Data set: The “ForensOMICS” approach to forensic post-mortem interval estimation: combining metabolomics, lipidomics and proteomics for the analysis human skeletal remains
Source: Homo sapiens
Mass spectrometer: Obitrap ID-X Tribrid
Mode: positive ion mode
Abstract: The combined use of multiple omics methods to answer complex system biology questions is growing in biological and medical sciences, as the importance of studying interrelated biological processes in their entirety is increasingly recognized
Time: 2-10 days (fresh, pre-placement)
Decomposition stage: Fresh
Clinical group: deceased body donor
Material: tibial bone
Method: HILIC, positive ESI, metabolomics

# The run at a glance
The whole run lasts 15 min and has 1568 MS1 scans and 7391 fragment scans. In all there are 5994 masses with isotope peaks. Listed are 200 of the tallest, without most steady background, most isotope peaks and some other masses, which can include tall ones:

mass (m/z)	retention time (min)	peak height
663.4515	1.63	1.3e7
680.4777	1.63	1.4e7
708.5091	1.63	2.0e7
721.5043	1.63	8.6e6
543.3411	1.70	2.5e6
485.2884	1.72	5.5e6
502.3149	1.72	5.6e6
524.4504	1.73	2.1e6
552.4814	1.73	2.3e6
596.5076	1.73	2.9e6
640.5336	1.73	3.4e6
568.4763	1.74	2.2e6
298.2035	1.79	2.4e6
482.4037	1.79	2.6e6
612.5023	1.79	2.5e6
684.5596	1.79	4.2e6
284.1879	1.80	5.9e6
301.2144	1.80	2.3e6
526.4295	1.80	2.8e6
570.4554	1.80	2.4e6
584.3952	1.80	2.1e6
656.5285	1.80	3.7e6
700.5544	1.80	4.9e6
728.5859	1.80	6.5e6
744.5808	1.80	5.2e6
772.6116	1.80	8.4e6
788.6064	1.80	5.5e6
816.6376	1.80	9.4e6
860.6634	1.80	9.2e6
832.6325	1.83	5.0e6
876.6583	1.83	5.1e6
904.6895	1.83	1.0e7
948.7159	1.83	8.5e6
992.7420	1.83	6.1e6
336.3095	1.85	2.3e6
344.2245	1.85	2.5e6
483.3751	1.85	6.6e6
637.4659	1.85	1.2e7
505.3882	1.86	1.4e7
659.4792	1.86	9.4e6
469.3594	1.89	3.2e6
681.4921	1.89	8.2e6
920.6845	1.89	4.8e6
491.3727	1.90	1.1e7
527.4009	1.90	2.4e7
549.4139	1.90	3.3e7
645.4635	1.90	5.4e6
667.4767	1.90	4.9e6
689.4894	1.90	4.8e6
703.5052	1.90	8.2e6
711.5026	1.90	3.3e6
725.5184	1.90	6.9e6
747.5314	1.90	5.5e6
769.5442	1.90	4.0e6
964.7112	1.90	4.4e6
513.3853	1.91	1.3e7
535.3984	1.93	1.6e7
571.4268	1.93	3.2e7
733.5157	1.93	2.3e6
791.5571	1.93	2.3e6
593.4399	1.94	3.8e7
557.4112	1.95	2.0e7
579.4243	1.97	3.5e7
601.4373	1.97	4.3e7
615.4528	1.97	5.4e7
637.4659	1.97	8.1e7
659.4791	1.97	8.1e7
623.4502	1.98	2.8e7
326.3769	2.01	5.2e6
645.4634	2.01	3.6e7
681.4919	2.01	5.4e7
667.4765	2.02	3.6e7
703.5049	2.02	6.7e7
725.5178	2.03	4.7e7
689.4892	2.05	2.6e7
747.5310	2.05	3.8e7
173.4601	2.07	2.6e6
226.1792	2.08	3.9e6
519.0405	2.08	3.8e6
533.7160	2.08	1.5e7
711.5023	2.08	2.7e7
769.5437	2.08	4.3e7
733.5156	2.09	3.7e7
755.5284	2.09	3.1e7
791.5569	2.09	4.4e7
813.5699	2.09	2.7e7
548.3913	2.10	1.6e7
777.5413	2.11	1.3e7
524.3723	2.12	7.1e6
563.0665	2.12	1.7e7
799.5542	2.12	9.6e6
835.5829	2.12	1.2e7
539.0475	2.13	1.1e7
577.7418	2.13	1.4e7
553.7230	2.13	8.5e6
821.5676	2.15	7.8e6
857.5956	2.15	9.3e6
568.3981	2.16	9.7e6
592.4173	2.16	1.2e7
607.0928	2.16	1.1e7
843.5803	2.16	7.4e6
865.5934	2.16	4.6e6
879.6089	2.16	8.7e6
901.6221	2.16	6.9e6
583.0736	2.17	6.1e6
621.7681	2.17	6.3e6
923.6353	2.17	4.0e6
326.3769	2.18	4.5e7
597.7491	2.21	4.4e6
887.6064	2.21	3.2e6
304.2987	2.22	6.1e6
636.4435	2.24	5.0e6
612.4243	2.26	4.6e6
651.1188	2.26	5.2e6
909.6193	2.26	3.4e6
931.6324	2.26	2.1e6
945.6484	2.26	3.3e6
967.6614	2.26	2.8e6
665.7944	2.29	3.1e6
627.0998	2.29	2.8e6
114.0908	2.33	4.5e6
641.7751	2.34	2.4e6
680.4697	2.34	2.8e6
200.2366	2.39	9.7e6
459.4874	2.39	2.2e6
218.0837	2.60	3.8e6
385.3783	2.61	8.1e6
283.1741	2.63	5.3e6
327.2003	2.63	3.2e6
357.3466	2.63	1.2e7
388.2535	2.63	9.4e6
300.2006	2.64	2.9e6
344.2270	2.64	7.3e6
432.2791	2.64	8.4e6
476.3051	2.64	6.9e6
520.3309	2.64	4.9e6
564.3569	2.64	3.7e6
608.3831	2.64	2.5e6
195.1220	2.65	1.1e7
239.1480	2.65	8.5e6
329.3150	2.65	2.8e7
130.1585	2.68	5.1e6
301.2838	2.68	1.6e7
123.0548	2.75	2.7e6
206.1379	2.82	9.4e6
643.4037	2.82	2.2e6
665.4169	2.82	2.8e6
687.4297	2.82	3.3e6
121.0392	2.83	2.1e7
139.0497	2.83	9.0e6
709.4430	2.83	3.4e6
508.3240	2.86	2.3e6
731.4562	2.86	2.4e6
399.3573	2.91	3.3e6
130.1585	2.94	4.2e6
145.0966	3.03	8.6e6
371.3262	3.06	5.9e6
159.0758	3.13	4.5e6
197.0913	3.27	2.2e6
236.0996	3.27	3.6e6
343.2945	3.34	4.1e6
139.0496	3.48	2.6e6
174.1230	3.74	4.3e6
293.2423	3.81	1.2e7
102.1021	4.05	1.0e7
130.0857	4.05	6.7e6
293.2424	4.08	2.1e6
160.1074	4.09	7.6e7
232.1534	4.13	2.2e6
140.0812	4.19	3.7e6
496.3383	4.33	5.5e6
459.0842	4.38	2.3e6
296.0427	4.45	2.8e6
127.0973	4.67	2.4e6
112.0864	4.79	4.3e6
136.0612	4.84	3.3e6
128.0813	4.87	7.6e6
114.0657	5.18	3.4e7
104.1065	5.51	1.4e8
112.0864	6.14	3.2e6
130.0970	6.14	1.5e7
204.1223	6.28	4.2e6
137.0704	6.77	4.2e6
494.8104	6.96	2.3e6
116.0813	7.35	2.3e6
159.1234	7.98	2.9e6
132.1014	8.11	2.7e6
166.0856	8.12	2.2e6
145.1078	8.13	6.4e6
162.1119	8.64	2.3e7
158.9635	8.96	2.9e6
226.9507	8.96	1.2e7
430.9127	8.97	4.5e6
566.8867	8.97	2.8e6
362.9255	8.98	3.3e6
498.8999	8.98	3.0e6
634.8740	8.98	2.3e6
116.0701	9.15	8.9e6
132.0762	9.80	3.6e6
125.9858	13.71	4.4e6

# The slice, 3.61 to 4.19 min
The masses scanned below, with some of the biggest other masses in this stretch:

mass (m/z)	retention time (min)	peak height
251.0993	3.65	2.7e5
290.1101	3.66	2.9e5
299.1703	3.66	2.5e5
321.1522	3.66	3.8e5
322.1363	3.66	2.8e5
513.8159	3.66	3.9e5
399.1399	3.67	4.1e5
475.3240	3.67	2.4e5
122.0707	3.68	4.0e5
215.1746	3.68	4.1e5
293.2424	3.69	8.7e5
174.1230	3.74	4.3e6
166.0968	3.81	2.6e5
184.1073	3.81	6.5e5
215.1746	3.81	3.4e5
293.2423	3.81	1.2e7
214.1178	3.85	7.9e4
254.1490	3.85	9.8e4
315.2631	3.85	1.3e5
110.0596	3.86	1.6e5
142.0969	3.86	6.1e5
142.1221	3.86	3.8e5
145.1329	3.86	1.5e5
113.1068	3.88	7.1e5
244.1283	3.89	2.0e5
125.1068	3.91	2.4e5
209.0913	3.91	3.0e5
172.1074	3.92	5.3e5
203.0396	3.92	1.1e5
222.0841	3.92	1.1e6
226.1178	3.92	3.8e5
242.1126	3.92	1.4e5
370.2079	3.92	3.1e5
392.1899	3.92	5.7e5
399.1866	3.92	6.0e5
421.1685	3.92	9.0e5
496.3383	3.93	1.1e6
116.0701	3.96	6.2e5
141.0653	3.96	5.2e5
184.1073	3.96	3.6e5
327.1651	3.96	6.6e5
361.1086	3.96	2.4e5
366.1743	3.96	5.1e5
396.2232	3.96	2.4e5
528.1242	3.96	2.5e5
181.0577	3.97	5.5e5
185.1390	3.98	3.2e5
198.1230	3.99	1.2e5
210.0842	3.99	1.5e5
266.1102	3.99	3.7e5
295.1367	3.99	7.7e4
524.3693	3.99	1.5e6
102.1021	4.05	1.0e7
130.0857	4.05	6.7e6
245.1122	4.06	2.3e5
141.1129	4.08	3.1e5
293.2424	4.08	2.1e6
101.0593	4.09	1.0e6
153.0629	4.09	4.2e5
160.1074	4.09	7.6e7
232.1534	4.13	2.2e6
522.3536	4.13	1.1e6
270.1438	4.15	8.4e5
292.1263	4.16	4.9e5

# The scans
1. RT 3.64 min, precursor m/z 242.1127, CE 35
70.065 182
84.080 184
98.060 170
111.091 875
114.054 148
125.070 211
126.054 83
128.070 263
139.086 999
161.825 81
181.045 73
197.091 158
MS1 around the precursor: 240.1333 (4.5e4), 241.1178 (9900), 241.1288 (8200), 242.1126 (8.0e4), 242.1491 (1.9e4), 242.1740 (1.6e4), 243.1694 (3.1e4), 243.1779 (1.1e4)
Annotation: Likely formula C10H15N3O4 ([M+H]+, ion C10H16N3O4+). Class: Carboxylic acids and derivatives.
Fragment ions: 70.065 = C4H8N+; 84.080 = C5H10N+; 98.060 = C5H8NO+; 111.091 = C6H11N2+; 114.054 = C5H8NO2+; 125.070 = C6H9N2O+; 126.054 = C6H8NO2+; 128.070 = C6H10NO2+; 139.086 = C7H11N2O+; 197.091 = C9H13N2O3+ (CH3NO lost)

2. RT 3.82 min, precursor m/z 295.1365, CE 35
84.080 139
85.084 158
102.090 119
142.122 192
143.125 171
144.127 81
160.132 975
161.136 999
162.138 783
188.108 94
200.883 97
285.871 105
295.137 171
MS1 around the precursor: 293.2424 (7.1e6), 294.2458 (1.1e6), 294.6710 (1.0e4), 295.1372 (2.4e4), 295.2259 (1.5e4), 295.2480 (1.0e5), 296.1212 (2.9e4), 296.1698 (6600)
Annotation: Unassigned. The spectrum may be mixed.

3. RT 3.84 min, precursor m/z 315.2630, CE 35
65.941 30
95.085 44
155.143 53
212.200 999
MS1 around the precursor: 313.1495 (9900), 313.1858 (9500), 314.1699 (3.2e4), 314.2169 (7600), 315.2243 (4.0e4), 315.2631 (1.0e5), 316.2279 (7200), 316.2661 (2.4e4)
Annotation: [M+H]+ of C17H34N2O3; best candidate, uncertain: 2-[3-(decanoylamino)propyl-dimethylazaniumyl]acetate, CCCCCCCCCC(=O)NCCC[N+](C)(C)CC(=O)[O-]. Class: Carboxylic acids and derivatives.
Fragment ions: 95.085 = C7H11+; 155.143 = C10H19O+; 212.200 = C13H26NO+
Chance of each structure for C17H34N2O3 [M+H]+: 2-[3-(decanoylamino)propyl-dimethylazaniumyl]acetate, CCCCCCCCCC(=O)NCCC[N+](C)(C)CC(=O)[O-] (0.65); something else (0.35)

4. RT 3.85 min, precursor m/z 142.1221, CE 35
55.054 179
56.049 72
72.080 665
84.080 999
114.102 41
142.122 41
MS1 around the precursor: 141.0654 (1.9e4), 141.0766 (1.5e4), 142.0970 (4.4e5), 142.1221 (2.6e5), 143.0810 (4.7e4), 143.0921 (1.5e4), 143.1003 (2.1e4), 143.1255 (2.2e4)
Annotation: The ion is C8H16NO+. Possibly formed in the source.
Fragment ions: 55.054 = C4H7+ (C4H9NO lost); 56.049 = C3H6N+ (C5H10O lost); 72.080 = C4H10N+ (C4H6O lost); 84.080 = C5H10N+ (C3H6O lost); 142.122 = C8H16NO+ precursor

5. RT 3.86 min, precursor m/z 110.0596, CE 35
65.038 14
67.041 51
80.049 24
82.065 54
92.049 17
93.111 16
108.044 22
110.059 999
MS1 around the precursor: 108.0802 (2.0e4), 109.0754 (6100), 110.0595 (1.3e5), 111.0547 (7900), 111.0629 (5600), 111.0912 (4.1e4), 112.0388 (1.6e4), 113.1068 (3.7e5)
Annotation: Likely formula C6H7NO ([M+H]+, ion C6H8NO+). Class: Pyridines and derivatives.
Fragment ions: 65.038 = C5H5+ (CH3NO lost); 80.049 = C5H6N+ (CH2O lost); 82.065 = C5H8N+ (CO lost); 92.049 = C6H6N+ (H2O lost); 110.059 = C6H8NO+ precursor
Chance of each structure for C6H7NO [M+H]+: 3-Hydroxy-2-methylpyridine, Cc1ncccc1O (0.14); 6-Methyl-3-hydroxypyridine, Cc1ccc(O)cn1 (0.04); something else (0.82)

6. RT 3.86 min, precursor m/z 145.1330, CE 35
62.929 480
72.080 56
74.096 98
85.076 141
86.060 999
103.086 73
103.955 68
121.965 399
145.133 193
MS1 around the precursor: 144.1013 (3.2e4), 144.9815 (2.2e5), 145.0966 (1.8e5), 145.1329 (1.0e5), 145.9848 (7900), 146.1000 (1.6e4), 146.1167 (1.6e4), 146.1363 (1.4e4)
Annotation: Likely formula C7H16N2O ([M+H]+, ion C7H17N2O+).
Fragment ions: 72.080 = C4H10N+ (C3H7NO lost); 74.096 = C4H12N+ (C3H5NO lost); 85.076 = C4H9N2+ (C3H8O lost); 86.060 = C4H8NO+ (C3H9N lost); 103.086 = C4H11N2O+ (C3H6 lost); 145.133 = C7H17N2O+ precursor

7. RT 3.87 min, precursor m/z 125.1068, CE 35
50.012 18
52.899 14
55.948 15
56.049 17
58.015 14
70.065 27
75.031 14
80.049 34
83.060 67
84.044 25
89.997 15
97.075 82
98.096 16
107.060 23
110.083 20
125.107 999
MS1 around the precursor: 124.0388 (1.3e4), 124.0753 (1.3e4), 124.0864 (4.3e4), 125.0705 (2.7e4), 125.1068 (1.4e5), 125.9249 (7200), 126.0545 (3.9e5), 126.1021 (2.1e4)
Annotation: The ion is C7H13N2+.
Fragment ions: 56.049 = C3H6N+ (C4H7N lost); 70.065 = C4H8N+ (C3H5N lost); 80.049 = C5H6N+ (C2H7N lost); 83.060 = C4H7N2+ (C3H6 lost); 97.075 = C5H9N2+ (C2H4 lost); 98.096 = C6H12N+ (HCN lost); 125.107 = C7H13N2+ precursor

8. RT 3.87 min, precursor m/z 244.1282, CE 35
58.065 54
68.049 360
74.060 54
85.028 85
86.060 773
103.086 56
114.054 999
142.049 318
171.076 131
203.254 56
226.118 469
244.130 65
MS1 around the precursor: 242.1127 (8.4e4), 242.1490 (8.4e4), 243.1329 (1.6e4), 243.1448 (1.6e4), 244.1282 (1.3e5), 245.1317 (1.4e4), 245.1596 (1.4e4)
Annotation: The ion is C10H18N3O4+. Class: Carboxylic acids and derivatives.
Fragment ions: 58.065 = C3H8N+; 68.049 = C4H6N+; 74.060 = C3H8NO+; 85.028 = C4H5O2+; 86.060 = C4H8NO+; 103.086 = C4H11N2O+; 114.054 = C5H8NO2+; 142.049 = C6H8NO3+; 171.076 = C7H11N2O3+ (C3H7NO lost); 226.118 = C10H16N3O3+ (H2O lost); 244.130 = C10H18N3O4+ precursor

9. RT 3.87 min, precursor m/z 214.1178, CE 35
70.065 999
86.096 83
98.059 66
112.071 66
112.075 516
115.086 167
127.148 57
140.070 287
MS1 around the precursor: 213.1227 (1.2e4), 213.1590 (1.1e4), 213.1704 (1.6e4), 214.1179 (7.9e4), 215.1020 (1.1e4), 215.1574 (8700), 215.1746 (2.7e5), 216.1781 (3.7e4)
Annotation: The ion is C9H16N3O3+. Class: Carboxylic acids and derivatives.
Fragment ions: 70.065 = C4H8N+; 86.096 = C5H12N+; 98.059 = C5H8NO+; 112.075 = C6H10NO+; 115.086 = C5H11N2O+ (C4H5NO2 lost); 140.070 = C7H10NO2+ (C2H6N2O lost)

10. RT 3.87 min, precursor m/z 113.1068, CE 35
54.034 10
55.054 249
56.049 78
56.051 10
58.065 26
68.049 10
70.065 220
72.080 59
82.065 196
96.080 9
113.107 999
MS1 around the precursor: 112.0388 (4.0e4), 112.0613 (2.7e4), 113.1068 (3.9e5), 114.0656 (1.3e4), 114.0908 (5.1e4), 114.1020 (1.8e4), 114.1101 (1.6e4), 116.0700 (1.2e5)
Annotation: Likely formula C6H12N2 ([M+H]+, ion C6H13N2+).
Fragment ions: 55.054 = C4H7+ (C2H6N2 lost); 56.049 = C3H6N+ (C3H7N lost); 58.065 = C3H8N+ (C3H5N lost); 68.049 = C4H6N+ (C2H7N lost); 70.065 = C4H8N+ (C2H5N lost); 72.080 = C4H10N+ (C2H3N lost); 82.065 = C5H8N+ (CH5N lost); 113.107 = C6H13N2+ precursor

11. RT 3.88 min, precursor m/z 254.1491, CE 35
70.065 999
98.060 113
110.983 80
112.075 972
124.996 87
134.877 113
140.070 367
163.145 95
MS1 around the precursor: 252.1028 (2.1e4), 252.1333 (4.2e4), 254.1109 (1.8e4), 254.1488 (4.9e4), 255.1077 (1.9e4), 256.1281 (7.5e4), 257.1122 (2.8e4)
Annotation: Likely formula C12H19N3O3 ([M+H]+, ion C12H20N3O3+). Class: Carboxylic acids and derivatives.
Fragment ions: 70.065 = C4H8N+; 98.060 = C5H8NO+; 112.075 = C6H10NO+; 140.070 = C7H10NO2+
Chance of each structure for C12H19N3O3 [M+H]+: CC(=O)N1CCCC1C(=O)N1CCCC1C(N)=O (0.35); something else (0.65)

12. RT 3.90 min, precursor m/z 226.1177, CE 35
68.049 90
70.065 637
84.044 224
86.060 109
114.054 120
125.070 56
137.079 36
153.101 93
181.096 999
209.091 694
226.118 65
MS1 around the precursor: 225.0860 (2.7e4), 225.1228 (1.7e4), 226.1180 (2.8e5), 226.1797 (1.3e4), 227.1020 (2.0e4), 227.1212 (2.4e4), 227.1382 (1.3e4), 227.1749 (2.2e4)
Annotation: The ion is C10H16N3O3+.
Fragment ions: 68.049 = C4H6N+; 70.065 = C4H8N+; 84.044 = C4H6NO+; 86.060 = C4H8NO+; 114.054 = C5H8NO2+; 125.070 = C6H9N2O+; 153.101 = C8H13N2O+ (C2H3NO2 lost); 181.096 = C9H13N2O2+ (CH3NO lost); 209.091 = C10H13N2O3+ (NH3 lost); 226.118 = C10H16N3O3+ precursor

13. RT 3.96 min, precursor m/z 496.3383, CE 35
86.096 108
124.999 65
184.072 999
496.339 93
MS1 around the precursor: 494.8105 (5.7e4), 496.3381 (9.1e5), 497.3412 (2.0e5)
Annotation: The ion is C24H51NO7P+. Class: Glycerophospholipids.
Fragment ions: 86.096 = C5H12N+; 124.999 = C2H6O4P+; 184.072 = C5H15NO4P+; 496.339 = C24H51NO7P+ precursor

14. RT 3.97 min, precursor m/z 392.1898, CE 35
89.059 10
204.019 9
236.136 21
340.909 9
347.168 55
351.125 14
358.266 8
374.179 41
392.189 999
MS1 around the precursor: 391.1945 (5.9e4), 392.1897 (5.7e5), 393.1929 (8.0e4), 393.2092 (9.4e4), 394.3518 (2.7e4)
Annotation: Mass differences fit H2O to 374.179, CH3NO to 347.168.

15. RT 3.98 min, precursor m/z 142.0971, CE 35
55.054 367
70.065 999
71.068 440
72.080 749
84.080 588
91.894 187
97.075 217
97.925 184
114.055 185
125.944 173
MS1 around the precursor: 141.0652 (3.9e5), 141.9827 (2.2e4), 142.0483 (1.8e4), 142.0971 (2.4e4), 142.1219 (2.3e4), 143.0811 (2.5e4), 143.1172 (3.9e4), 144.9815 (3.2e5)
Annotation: Likely formula C6H11N3O ([M+H]+, ion C6H12N3O+). A better scan would help confirm this. The spectrum may be mixed.
Fragment ions: 55.054 = C4H7+ (C2H5N3O lost); 70.065 = C4H8N+ (C2H4N2O lost); 72.080 = C4H10N+ (C2H2N2O lost); 84.080 = C5H10N+ (CH2N2O lost); 97.075 = C5H9N2+ (CH3NO lost)
Chance of each structure for C6H11N3O [M+H]+: 1-oxa-2,8,10-triazaspiro[4.5]dec-2-ene, C1=NOC2(C1)CCNCN2 (0.25); 2-(dimethylamino)-1H-pyrimidin-2-ol, CN(C)C1(O)N=CC=CN1 (0.04); something else (0.71)

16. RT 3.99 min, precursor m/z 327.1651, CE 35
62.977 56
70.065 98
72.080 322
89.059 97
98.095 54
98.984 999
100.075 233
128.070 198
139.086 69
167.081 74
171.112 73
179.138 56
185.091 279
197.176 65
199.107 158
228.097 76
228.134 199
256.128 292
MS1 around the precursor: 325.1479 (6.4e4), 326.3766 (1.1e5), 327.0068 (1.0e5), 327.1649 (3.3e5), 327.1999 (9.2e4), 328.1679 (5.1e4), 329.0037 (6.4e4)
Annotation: Unassigned.

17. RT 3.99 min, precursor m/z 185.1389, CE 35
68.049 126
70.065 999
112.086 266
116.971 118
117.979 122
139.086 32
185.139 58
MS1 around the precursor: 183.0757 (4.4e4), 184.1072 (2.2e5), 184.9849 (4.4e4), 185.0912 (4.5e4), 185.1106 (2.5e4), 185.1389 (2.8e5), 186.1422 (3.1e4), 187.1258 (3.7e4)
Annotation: The ion is C8H17N4O+.
Fragment ions: 68.049 = C4H6N+; 70.065 = C4H8N+; 112.086 = C5H10N3+ (C3H7NO lost); 185.139 = C8H17N4O+ precursor

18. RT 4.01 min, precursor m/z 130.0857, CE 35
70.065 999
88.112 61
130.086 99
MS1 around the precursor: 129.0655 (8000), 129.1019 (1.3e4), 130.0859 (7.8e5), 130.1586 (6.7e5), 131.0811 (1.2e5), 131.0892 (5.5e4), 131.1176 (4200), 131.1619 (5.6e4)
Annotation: Likely formula C6H11NO2 ([M+H]+, ion C6H12NO2+).
Fragment ions: 70.065 = C4H8N+ (C2H4O2 lost); 130.086 = C6H12NO2+ precursor
Chance of each structure for C6H11NO2 [M+H]+: Methyl D-prolinate, COC(=O)C1CCCN1 (0.18); O=C(O)CC1CCCN1 (0.04); something else (0.78)

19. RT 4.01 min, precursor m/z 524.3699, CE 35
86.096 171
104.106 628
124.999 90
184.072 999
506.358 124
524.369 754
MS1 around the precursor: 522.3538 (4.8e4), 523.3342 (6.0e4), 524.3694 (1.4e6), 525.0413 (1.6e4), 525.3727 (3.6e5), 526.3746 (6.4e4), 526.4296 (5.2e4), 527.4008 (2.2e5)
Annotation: Fragments are those of a lysophosphatidylcholine. Mass fits LPC 18:0, C26H54NO7P, as [M+H]+.
Fragment ions: 86.096 = C5H12N+; 104.106 = C5H14NO+; 124.999 = C2H6O4P+; 184.072 = C5H15NO4P+; 506.358 = C26H53NO6P+ (H2O lost); 524.369 = C26H55NO7P+ precursor

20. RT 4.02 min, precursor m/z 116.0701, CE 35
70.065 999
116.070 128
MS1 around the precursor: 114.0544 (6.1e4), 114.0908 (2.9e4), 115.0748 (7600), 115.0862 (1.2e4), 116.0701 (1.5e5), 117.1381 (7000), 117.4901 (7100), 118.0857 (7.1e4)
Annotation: Likely formula C5H9NO2 ([M+H]+, ion C5H10NO2+).
Fragment ions: 70.065 = C4H8N+ (CH2O2 lost); 116.070 = C5H10NO2+ precursor
Chance of each structure for C5H9NO2 [M+H]+: Proline, O=C(O)C1CCCN1 (0.36); Allylglycine, C=CCC(N)C(=O)O (0.04); 3-amino-4,4-dimethyloxetan-2-one, CC1(C)OC(=O)C1N (0.03); something else (0.57)

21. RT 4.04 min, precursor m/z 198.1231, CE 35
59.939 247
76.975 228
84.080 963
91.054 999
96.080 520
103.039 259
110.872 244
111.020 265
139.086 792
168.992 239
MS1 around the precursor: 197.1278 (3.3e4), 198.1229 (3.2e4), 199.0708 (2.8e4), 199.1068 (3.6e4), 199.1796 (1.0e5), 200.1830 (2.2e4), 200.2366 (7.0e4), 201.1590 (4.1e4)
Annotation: Ion formula probably C9H16N3O2+.
Fragment ions: 84.080 = C5H10N+; 91.054 = C7H7+; 96.080 = C6H10N+; 139.086 = C7H11N2O+ (C2H5NO lost)

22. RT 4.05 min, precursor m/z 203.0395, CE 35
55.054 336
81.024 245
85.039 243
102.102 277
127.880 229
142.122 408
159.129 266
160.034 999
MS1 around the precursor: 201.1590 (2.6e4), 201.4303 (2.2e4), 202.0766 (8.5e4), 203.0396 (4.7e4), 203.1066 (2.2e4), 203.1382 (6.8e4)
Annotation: Mass differences fit HNCO to 160.034. The spectrum may be mixed.

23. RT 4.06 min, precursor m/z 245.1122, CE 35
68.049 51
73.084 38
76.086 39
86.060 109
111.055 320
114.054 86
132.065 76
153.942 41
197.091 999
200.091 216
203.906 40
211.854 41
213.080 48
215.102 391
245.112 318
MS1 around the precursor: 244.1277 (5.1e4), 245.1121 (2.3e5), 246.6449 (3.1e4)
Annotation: Ion formula probably C10H17N2O5+.
Fragment ions: 68.049 = C4H6N+; 86.060 = C4H8NO+; 111.055 = C5H7N2O+; 114.054 = C5H8NO2+; 132.065 = C5H10NO3+; 197.091 = C9H13N2O3+ (CH4O2 lost); 200.091 = C9H14NO4+ (CH3NO lost); 215.102 = C9H15N2O4+ (CH2O lost); 245.112 = C10H17N2O5+ precursor

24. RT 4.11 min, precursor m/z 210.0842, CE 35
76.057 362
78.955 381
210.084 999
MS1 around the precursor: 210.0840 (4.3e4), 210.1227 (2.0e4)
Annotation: Ion formula probably C7H13N3NaO3+. This ion alone may not settle the call.

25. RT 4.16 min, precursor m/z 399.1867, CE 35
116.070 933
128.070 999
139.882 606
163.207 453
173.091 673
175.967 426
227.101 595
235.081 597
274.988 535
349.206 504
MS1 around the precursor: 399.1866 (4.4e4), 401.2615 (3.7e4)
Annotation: Likely formula C17H26N4O7 ([M+H]+, ion C17H27N4O7+). Class: Polypeptides. A better scan would help confirm this.
Fragment ions: 116.070 = C5H10NO2+; 128.070 = C6H10NO2+; 173.091 = C7H13N2O3+; 227.101 = C10H15N2O4+; 235.081 = C10H11N4O3+

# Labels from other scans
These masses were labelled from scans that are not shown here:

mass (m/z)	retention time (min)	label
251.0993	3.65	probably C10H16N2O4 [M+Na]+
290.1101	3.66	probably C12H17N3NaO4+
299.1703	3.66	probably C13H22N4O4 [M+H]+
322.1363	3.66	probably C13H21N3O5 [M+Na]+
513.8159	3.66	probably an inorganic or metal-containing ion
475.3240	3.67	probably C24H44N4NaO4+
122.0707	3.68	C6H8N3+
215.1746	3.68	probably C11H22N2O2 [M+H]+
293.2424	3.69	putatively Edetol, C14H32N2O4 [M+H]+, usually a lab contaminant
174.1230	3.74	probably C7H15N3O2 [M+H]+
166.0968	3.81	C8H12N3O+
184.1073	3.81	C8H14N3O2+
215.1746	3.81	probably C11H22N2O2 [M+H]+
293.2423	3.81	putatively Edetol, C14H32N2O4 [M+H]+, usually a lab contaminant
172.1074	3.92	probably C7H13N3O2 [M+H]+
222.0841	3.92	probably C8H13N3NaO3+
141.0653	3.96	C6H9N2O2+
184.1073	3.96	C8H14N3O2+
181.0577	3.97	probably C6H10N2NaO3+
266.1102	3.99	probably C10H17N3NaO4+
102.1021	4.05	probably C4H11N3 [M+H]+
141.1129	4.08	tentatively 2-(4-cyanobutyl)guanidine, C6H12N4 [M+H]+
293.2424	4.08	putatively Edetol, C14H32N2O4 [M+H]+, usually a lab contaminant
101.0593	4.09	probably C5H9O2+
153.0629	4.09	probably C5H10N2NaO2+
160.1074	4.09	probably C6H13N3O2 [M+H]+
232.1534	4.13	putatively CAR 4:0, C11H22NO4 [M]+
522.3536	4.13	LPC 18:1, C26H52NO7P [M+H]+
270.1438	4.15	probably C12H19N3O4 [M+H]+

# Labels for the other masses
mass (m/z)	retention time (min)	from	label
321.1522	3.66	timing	probably [M+Na]+ of the molecule that gives 299.1703 (C13H22N4O4)
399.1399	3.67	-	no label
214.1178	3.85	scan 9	C9H16N3O3+
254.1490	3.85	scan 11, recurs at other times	probably C12H19N3O3 [M+H]+ (perhaps background, or a peak's tail)
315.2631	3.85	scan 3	tentatively 2-[3-(decanoylamino)propyl-dimethylazaniumyl]acetate, C17H34N2O3 [M+H]+, usually a lab contaminant
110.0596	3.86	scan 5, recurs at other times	probably C6H7NO [M+H]+ (perhaps background, or a peak's tail)
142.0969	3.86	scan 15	probably C6H11N3O [M+H]+ (the spectrum may be mixed)
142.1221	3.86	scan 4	C8H16NO+
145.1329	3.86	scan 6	probably C7H16N2O [M+H]+
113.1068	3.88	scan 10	probably C6H12N2 [M+H]+
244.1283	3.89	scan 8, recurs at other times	C10H18N3O4+ (perhaps background, or a peak's tail)
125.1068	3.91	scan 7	C7H13N2+
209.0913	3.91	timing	probably an in-source fragment of the molecule that gives 226.1178 (C10H16N3O3+)
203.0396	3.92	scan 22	no label
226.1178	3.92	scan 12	C10H16N3O3+
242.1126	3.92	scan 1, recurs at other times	probably C10H15N3O4 [M+H]+ (perhaps background, or a peak's tail)
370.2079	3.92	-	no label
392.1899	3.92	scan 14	no label
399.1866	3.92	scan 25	probably C17H26N4O7 [M+H]+
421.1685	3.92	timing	probably [M+Na]+ of the molecule that gives 399.1866 (C17H26N4O7)
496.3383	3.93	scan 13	C24H51NO7P+
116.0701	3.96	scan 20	probably C5H9NO2 [M+H]+
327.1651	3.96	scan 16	no label
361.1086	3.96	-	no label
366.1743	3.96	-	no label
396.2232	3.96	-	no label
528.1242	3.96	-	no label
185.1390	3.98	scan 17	C8H17N4O+
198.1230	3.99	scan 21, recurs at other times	tentatively C9H16N3O2+ (perhaps background, or a peak's tail)
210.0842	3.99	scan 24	tentatively C7H13N3NaO3+
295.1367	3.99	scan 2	no label
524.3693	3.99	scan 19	LPC 18:0, C26H54NO7P [M+H]+
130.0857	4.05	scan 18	probably C6H11NO2 [M+H]+
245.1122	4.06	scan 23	tentatively C10H17N2O5+
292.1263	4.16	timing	probably [M+Na]+ of the molecule that gives 270.1438 (C12H19N3O4)

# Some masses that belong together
- At 3.66 min, 2 masses probably come from one molecule, C13H22N4O4: 299.1703 [M+H]+ and 321.1522 [M+Na]+.
- At 3.92 min, 2 masses probably come from one molecule, C17H26N4O7: 399.1866 [M+H]+ and 421.1685 [M+Na]+.
- At 4.15 min, 2 masses probably come from one molecule, C12H19N3O4: 270.1438 [M+H]+ and 292.1263 [M+Na]+.